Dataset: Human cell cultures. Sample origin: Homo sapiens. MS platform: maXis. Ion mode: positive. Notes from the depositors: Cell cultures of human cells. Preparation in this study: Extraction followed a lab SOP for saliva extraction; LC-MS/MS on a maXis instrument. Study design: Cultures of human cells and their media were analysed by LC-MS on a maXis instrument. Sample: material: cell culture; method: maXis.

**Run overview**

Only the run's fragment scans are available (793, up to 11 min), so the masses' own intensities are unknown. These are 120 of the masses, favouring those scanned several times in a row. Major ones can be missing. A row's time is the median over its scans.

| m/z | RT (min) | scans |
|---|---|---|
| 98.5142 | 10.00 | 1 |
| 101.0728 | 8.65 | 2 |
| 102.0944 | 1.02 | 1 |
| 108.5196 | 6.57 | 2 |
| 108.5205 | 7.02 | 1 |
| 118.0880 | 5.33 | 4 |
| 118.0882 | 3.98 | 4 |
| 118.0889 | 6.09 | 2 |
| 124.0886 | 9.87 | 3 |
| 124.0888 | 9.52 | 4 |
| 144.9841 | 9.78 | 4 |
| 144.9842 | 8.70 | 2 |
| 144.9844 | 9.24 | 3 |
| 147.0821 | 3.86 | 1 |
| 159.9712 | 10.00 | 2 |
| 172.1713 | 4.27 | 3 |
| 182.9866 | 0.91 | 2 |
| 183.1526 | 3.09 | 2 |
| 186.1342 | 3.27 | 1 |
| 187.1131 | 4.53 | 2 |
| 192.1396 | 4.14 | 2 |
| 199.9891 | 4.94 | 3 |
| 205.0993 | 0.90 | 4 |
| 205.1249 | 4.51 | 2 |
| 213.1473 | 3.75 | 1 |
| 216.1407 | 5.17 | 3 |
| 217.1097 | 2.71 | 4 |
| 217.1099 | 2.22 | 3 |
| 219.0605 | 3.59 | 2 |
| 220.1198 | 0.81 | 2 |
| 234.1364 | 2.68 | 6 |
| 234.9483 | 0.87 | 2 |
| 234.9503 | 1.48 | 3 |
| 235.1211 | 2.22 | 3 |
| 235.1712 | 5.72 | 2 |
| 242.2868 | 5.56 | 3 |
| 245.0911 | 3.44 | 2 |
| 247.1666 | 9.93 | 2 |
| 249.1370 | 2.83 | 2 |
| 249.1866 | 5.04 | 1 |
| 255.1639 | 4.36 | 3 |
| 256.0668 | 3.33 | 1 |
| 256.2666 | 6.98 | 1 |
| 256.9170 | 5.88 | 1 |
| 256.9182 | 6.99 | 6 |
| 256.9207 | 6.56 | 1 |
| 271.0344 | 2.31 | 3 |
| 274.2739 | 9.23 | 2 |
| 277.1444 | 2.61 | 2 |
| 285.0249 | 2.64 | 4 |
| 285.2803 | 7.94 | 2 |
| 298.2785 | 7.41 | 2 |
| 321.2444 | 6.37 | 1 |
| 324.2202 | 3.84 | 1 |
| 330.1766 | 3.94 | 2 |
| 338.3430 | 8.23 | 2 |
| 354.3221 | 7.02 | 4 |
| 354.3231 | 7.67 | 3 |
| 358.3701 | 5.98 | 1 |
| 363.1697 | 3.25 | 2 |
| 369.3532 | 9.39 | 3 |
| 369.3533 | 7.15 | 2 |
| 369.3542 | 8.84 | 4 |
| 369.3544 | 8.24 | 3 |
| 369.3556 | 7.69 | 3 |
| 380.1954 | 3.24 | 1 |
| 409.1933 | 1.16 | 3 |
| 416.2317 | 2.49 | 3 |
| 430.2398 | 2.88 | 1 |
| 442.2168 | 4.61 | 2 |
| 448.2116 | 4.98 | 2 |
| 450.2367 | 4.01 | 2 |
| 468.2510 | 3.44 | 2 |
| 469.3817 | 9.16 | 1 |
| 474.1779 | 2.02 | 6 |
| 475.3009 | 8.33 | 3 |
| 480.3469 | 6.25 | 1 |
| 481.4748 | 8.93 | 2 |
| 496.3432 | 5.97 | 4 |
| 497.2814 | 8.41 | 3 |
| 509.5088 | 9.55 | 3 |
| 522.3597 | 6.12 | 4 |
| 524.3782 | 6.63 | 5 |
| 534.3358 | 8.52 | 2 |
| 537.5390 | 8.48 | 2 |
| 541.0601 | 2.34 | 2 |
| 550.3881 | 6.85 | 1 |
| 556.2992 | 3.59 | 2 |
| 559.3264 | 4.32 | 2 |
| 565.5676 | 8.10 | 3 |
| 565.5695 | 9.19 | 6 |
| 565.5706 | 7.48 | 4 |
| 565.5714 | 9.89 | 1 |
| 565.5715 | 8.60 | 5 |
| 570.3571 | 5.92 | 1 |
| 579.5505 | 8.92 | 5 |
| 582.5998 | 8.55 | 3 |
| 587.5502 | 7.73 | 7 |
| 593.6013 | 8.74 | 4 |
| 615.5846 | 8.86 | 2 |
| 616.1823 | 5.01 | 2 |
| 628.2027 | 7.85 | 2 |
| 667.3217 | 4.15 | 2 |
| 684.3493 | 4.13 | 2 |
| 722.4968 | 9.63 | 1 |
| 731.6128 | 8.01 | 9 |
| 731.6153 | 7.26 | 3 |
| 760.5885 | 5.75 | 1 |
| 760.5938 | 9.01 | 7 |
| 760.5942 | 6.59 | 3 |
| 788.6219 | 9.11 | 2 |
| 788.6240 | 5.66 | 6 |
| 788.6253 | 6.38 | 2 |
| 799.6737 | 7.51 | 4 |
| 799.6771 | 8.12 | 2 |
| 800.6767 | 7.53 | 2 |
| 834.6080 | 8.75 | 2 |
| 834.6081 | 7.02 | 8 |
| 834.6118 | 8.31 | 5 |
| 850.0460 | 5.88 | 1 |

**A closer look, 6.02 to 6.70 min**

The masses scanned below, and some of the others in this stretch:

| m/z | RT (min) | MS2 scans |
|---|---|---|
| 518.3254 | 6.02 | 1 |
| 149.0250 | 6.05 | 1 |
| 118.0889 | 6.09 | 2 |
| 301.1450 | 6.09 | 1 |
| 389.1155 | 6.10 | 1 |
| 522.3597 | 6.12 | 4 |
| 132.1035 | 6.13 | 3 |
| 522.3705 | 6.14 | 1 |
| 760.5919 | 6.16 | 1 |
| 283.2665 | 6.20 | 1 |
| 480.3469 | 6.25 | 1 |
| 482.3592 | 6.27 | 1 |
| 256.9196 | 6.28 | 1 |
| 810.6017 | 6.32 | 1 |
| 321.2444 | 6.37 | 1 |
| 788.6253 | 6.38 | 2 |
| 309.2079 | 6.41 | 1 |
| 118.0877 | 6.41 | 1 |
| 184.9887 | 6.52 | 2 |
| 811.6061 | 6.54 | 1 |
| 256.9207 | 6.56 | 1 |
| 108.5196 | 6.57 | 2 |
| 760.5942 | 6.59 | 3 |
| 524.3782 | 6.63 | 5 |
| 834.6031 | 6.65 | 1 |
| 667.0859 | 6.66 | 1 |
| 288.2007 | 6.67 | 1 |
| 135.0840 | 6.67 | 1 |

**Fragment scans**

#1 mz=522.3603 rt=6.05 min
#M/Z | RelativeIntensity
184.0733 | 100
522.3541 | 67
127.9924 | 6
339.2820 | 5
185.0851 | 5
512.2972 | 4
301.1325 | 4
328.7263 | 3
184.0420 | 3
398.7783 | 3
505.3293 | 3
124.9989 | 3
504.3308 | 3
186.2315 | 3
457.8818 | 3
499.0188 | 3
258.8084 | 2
Composition C26H53NO7P+; not identified further. Likely class: Glycerophospholipids.
Peak assignments: 184.0733 C5H15NO4P+ | 522.3541 C26H53NO7P+ precursor

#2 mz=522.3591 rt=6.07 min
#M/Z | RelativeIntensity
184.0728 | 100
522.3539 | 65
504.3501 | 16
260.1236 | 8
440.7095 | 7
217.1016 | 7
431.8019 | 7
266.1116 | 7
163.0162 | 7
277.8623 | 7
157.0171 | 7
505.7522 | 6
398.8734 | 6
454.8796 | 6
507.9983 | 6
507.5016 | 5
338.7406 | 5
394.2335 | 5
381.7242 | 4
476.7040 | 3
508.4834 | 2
Composition C26H53NO7P+; not identified further. Likely class: Glycerophospholipids.
Peak assignments: 163.0162 C5H8O4P+ | 184.0728 C5H15NO4P+ | 394.2335 C18H37NO6P+ | 504.3501 C26H51NO6P+ (loss of H2O) | 522.3539 C26H53NO7P+ precursor

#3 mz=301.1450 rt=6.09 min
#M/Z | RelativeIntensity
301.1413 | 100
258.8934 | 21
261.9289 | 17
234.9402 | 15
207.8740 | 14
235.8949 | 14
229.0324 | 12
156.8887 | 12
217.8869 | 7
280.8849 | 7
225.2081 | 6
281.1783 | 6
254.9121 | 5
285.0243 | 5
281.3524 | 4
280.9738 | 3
Best ion formula, uncertain: C16H22NaO4+. This ion alone may not settle the call.

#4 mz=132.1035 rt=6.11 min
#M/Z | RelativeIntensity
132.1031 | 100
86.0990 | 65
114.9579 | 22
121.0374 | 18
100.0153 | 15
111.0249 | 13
Composition C6H14NO2+; not identified further.

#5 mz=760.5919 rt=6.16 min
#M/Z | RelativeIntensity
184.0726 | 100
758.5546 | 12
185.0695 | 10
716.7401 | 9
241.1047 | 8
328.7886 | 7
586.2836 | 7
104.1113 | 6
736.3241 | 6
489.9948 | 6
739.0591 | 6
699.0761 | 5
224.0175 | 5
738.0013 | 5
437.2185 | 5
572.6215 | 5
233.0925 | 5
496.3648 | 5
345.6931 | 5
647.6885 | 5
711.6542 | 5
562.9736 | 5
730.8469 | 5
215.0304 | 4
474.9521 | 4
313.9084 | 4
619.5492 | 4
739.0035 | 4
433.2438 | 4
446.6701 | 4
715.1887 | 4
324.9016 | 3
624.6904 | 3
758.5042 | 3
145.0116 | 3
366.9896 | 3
Lipid: PC 34:1 (C42H82NO8P, [M+H]+).
Peak assignments: 184.0726 C5H15NO4P+ | 215.0304 C5H12O7P+ | 233.0925 C10H18O4P+ | 241.1047 C19H13+ | 572.6215 C40H78N+

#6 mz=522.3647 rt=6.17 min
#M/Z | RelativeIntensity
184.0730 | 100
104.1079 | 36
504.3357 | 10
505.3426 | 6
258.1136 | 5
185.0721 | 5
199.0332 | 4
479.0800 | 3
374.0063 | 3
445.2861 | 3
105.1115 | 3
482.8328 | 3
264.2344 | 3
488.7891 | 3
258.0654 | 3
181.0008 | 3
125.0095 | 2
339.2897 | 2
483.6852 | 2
Composition C26H53NO7P+; not identified further. A better scan would help confirm this.
Peak assignments: 104.1079 C5H14NO+ | 184.0730 C5H15NO4P+

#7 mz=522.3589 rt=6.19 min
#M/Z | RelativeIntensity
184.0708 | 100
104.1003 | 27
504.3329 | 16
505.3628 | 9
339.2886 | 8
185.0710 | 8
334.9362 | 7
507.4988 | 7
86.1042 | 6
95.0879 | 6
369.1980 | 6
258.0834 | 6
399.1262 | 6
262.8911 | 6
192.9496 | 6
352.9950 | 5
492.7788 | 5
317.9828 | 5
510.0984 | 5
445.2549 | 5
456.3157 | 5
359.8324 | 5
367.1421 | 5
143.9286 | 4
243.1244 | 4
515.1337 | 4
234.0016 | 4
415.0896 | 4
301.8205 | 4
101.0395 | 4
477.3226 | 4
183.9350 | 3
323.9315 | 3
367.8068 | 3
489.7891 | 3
Best ion formula, uncertain: C26H53NO7P+.

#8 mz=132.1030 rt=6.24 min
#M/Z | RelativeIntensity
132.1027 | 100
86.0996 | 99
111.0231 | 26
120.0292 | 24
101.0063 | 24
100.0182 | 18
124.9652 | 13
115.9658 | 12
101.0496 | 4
Composition C6H14NO2+; not identified further. A better scan would help confirm this.

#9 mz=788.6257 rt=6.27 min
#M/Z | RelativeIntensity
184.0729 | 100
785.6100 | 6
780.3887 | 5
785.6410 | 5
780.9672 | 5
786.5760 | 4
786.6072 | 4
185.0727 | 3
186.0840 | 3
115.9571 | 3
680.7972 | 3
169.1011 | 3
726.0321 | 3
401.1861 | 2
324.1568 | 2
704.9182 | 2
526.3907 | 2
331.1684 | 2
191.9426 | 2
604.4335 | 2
Lipid: PC 36:1 (C44H86NO8P, [M+H]+).
Peak assignments: 184.0729 C5H15NO4P+

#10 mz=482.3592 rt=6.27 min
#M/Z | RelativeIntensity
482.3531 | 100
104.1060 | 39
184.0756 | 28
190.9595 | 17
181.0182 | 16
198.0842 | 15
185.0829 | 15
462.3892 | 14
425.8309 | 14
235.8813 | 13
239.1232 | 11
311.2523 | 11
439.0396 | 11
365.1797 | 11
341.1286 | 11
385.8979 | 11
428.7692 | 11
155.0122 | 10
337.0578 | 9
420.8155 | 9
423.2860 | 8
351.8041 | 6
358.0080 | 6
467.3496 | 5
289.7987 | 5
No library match. No confident formula. Mass differences fit C3H9N to 423.2860. Fragments with one fitting formula: 104.1060 C5H14NO+. Commonly read as 104.1060 (choline), though other structures fit.

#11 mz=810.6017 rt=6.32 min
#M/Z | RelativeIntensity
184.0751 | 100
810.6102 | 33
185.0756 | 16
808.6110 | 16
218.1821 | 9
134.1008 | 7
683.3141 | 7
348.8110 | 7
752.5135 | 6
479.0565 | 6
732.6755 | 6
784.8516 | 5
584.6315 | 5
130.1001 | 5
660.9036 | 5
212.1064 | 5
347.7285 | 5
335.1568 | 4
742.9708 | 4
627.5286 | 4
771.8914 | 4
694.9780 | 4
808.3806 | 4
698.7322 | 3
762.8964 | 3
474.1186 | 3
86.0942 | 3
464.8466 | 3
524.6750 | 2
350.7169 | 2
Lipid: PC 38:4 (C46H84NO8P, [M+H]+).

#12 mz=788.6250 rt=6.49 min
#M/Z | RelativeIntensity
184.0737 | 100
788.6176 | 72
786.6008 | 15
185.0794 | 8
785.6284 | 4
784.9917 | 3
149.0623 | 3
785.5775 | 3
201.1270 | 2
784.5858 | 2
Lipid: PC 36:1 (C44H86NO8P, [M+H]+). Only the total of carbons and double bonds is known.
Peak assignments: 184.0737 C5H15NO4P+ | 788.6176 C44H87NO8P+ precursor

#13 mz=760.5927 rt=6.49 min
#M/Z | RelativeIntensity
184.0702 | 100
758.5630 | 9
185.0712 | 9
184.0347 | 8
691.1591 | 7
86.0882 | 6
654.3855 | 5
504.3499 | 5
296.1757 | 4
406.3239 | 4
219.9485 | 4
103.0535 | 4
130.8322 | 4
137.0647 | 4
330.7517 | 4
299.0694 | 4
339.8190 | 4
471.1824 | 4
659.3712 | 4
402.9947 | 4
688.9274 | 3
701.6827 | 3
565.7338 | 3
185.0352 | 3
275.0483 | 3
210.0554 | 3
Best ion formula, uncertain: C42H83NO8P+.

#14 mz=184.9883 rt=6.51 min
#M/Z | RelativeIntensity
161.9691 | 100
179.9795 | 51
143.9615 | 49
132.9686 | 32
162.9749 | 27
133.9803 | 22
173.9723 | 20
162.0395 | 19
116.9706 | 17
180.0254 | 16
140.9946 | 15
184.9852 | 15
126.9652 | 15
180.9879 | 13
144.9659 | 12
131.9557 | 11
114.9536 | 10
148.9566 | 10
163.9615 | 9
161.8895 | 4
Likely inorganic or metal-containing ion.

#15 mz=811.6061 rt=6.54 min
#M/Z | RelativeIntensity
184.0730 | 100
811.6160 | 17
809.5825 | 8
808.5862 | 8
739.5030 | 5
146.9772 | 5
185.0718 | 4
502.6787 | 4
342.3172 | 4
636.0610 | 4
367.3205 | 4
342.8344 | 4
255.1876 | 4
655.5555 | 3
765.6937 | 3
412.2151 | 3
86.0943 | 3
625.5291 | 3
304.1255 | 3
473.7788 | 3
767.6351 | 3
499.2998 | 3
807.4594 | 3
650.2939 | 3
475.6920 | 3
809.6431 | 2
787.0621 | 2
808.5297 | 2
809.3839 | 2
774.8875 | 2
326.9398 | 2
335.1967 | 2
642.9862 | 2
Best ion formula, uncertain: C45H84N2O8P+.
Peak assignments: 184.0730 C5H15NO4P+ | 342.3172 C24H40N+ | 739.5030 C40H72N2O8P+ (loss of C5H12)

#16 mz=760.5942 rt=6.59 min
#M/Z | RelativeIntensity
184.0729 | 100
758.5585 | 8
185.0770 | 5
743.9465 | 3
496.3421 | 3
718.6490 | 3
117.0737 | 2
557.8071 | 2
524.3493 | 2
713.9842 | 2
Fragments are those of a phosphatidylcholine. Mass fits PC 34:1, C42H82NO8P, as [M+H]+.
Peak assignments: 184.0729 C5H15NO4P+

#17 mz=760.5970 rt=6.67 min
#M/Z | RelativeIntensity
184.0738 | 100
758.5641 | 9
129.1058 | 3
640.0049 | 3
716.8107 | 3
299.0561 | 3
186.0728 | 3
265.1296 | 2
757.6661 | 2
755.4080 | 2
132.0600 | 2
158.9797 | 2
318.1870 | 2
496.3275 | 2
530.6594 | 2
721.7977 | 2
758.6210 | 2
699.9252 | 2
Tentatively the lipid PC 34:1 (C42H82NO8P, [M+H]+). A better scan would help confirm this.
Peak assignments: 184.0738 C5H15NO4P+

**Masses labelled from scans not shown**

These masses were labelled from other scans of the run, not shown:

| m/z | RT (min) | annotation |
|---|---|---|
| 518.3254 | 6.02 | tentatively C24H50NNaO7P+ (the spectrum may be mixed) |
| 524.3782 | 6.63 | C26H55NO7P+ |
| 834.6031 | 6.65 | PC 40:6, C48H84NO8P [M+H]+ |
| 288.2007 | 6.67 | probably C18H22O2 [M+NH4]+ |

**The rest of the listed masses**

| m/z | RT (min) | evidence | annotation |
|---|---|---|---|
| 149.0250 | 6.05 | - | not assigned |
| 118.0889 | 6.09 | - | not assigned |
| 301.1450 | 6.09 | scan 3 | tentatively C16H22NaO4+ |
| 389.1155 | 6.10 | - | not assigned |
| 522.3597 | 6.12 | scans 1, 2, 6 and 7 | C26H53NO7P+ |
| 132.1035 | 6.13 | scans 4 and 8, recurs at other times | probably C6H14NO2+ (perhaps background, or a peak's tail) |
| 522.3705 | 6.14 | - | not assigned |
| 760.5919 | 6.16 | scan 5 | PC 34:1, C42H82NO8P [M+H]+ |
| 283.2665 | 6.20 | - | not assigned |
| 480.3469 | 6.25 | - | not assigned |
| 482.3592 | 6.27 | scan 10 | not assigned |
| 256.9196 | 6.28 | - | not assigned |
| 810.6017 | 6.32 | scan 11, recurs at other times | PC 38:4, C46H84NO8P [M+H]+ (perhaps background, or a peak's tail) |
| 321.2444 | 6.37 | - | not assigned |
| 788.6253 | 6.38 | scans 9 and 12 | PC 36:1, C44H86NO8P [M+H]+ |
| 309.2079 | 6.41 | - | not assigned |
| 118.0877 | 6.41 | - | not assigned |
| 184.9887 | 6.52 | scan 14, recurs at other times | probably an inorganic or metal-containing ion (perhaps background, or a peak's tail) |
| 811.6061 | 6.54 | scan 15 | tentatively C45H84N2O8P+ |
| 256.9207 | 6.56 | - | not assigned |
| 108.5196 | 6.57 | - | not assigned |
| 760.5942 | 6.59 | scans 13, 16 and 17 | PC 34:1, C42H82NO8P [M+H]+ |
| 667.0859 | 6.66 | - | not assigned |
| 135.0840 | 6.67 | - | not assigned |